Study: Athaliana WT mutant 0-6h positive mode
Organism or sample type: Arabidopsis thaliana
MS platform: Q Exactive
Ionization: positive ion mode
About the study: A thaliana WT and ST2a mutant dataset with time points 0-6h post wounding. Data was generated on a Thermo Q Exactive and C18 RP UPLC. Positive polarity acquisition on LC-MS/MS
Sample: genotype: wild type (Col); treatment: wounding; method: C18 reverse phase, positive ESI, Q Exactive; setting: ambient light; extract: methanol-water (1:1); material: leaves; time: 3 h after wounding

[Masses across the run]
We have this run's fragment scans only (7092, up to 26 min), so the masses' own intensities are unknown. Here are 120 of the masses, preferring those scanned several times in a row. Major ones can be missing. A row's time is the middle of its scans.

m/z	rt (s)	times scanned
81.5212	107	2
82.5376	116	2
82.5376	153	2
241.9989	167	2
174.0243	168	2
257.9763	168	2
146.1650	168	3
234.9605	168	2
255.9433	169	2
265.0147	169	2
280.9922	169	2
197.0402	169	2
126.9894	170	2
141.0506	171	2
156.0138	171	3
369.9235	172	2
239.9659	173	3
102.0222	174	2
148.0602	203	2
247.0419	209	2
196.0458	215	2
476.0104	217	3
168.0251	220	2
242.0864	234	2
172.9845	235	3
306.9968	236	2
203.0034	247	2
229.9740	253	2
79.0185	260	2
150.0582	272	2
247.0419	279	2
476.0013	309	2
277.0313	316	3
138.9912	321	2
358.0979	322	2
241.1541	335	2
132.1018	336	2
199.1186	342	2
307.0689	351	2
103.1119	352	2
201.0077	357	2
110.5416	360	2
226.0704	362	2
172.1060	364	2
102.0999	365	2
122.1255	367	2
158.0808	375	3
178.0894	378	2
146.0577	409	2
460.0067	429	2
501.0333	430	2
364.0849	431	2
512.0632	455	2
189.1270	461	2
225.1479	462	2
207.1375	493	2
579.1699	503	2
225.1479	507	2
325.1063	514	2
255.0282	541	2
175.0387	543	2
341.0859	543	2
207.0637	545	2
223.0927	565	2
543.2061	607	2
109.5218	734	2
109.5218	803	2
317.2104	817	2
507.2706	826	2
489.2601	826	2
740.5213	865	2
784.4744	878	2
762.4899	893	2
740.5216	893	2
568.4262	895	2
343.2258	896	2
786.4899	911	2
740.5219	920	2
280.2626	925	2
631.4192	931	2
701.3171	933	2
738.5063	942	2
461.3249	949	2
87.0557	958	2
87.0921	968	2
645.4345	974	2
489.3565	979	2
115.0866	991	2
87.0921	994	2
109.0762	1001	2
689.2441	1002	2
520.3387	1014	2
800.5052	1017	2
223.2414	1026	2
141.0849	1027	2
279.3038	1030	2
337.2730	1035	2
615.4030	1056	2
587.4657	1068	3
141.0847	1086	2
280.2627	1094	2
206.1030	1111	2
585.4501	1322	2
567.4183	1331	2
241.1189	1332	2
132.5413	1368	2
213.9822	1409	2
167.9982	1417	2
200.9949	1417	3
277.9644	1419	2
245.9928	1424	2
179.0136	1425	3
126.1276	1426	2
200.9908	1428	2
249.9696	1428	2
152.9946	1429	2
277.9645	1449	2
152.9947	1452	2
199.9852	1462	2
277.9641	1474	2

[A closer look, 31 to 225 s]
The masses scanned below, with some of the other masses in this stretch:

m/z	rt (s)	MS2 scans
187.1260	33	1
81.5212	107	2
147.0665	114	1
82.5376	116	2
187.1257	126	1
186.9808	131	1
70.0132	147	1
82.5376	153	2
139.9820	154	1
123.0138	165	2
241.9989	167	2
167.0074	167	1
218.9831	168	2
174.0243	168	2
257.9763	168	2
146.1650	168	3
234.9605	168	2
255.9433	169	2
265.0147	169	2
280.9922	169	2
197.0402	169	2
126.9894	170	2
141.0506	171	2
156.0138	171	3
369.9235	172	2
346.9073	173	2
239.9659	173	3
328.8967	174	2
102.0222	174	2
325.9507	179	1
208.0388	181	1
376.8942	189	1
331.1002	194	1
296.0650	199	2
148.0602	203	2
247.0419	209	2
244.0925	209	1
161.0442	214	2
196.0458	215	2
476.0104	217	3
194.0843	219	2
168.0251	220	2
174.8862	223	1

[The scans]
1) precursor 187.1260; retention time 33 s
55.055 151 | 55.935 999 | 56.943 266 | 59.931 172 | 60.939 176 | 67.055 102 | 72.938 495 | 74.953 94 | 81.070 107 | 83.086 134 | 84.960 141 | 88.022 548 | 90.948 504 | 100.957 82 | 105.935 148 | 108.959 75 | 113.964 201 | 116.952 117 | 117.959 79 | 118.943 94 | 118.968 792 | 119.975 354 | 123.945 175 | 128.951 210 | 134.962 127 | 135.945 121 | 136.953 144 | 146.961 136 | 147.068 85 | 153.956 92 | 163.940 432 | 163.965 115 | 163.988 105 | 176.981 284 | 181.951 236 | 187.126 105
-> Best ion formula, uncertain: C9H19N2S+. The call may need more than this one scan. Some main peaks are unassigned, so the spectrum may be mixed.

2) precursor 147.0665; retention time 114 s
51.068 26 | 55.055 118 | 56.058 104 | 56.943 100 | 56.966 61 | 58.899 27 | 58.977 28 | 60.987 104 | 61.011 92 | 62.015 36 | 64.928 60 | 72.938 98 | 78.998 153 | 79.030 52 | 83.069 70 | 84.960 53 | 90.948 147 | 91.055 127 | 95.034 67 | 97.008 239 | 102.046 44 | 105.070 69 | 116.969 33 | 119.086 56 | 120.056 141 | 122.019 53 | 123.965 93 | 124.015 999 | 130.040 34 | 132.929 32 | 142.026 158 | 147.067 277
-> Best ion formula, uncertain: C6H12NOS+. The selected precursor is its M+1 isotope peak.

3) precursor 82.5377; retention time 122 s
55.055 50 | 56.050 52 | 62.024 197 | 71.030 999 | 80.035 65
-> No formula scored well. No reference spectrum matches.

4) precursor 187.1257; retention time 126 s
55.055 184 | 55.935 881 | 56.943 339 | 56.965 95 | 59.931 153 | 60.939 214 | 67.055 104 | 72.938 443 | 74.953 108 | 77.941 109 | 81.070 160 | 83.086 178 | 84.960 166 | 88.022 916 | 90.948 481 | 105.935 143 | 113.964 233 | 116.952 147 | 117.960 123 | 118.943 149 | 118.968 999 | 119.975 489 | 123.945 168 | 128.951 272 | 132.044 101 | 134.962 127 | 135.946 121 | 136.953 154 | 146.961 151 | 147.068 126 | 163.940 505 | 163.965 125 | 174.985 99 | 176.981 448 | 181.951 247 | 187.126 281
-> Best ion formula, uncertain: C9H19N2S+. The call may need more than this one scan. Some main peaks are unassigned, so the spectrum may be mixed.

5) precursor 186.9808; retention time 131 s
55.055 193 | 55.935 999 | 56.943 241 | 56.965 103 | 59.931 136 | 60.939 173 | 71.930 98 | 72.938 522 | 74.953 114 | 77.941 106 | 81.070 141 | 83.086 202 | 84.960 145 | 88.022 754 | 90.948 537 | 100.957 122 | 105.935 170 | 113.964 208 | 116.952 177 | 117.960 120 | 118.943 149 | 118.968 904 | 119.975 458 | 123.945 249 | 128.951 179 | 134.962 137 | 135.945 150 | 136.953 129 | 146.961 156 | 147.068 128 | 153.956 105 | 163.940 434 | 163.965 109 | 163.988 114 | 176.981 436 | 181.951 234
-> Reads as inorganic or metal-containing ion.

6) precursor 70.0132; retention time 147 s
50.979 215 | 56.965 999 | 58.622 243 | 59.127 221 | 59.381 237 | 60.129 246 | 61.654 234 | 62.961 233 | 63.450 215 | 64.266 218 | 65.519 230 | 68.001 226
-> Reads as inorganic or metal-containing ion.

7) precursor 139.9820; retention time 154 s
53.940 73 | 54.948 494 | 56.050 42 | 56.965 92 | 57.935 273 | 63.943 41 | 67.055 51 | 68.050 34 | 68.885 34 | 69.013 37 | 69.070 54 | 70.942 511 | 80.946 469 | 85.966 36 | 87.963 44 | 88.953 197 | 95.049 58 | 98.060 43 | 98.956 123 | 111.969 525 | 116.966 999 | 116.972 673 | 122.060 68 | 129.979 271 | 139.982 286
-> Reads as inorganic or metal-containing ion.

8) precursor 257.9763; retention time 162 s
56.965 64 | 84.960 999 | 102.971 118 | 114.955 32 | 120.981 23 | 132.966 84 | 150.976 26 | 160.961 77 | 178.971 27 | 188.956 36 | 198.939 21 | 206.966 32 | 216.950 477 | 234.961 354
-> Reads as inorganic or metal-containing ion.

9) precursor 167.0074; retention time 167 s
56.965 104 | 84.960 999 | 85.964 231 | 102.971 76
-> Reads as inorganic or metal-containing ion.

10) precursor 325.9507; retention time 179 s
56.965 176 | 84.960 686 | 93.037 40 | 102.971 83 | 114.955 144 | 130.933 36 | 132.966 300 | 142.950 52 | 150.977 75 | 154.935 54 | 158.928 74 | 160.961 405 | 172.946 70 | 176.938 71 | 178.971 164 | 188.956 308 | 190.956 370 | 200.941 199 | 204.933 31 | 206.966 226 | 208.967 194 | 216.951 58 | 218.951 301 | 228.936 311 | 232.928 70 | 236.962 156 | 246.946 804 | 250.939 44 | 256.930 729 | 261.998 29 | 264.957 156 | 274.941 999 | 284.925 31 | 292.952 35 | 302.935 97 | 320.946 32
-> Reads as inorganic or metal-containing ion.

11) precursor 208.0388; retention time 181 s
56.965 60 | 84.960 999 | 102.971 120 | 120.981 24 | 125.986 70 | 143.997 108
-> Reads as inorganic or metal-containing ion.

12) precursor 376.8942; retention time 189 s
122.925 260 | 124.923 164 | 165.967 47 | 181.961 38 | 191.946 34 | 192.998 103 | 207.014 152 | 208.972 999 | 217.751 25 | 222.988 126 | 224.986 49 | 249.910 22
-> Reads as inorganic or metal-containing ion.

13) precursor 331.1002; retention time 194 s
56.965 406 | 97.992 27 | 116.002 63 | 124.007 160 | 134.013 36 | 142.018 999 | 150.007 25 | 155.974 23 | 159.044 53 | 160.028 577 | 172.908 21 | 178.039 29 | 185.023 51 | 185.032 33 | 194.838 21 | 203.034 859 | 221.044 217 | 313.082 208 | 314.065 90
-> Best ion formula, uncertain: C10H20KN4O6+. This ion alone may not settle the call.
Annotated peaks: 221.044 = C7H10KN4O2+ | 203.034 = C7H8KN4O+ | 185.023 = C7H6KN4+ | 160.028 = C6H7KN3+

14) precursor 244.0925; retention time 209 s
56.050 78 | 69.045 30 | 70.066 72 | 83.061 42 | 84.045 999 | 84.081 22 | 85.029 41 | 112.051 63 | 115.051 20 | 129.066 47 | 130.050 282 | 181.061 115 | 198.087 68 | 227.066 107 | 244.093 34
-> [M+H]+ of C9H13N3O5; a weak lead is gamma-Glutamyl-beta-cyanoalanine, N#CCC(NC(=O)CCC(N)C(=O)O)C(=O)O or something close to it. Likely class: Carboxylic acids and derivatives.
Candidates for C9H13N3O5 [M+H]+, with the chance of each: gamma-Glutamyl-beta-cyanoalanine, N#CCC(NC(=O)CCC(N)C(=O)O)C(=O)O: 43% | other: 57%
Annotated peaks: 244.093 = C9H14N3O5+ precursor | 227.066 = C9H11N2O5+ | 198.087 = C8H12N3O3+ | 181.061 = C8H9N2O3+ | 130.050 = C5H8NO3+ | 129.066 = C5H9N2O2+ | 112.051 = C4H6N3O+ | 85.029 = C4H5O2+ | 84.045 = C4H6NO+ | 83.061 = C4H7N2+ | 70.066 = C4H8N+ | 56.050 = C3H6N+

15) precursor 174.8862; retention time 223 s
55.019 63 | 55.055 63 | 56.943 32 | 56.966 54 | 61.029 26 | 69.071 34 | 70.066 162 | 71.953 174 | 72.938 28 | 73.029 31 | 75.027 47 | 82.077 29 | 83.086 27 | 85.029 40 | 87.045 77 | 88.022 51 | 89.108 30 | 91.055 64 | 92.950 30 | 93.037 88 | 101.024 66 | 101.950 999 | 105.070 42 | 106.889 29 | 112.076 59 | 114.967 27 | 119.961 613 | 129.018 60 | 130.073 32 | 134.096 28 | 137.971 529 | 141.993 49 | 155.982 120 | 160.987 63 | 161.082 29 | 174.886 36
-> No formula scored well. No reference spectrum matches.

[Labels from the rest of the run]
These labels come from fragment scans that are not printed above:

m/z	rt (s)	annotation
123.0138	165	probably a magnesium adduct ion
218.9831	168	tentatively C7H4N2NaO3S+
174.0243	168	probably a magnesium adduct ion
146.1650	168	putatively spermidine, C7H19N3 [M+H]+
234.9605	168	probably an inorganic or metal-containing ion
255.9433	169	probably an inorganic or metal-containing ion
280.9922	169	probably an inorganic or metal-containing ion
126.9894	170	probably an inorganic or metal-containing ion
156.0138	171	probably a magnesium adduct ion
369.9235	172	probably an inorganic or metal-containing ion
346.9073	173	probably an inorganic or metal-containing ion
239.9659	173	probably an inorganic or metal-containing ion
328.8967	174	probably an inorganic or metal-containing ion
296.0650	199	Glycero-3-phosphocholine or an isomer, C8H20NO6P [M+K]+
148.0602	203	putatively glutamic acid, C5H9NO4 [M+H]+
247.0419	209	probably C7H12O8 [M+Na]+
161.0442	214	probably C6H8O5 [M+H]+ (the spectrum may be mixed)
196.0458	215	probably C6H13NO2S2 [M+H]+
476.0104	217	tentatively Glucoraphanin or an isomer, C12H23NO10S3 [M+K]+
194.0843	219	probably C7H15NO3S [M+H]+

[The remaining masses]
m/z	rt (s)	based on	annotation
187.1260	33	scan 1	tentatively C9H19N2S+ (the spectrum may be mixed)
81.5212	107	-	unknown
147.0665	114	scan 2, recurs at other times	perhaps an isotope peak of C6H12NOS+ (perhaps background, or a peak's tail)
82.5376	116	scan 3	unknown
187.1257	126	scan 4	tentatively C9H19N2S+ (the spectrum may be mixed)
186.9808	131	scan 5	probably an inorganic or metal-containing ion
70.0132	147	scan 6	probably an inorganic or metal-containing ion
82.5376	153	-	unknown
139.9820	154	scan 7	probably an inorganic or metal-containing ion
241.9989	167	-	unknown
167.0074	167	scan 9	probably an inorganic or metal-containing ion
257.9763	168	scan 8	probably an inorganic or metal-containing ion
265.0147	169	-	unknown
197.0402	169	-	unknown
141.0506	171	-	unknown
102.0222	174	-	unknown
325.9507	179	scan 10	probably an inorganic or metal-containing ion
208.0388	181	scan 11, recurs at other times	probably an inorganic or metal-containing ion (perhaps background, or a peak's tail)
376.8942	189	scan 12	probably an inorganic or metal-containing ion
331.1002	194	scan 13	tentatively C10H20KN4O6+
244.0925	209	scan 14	tentatively gamma-Glutamyl-beta-cyanoalanine or an isomer, C9H13N3O5 [M+H]+
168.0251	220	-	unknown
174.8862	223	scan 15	unknown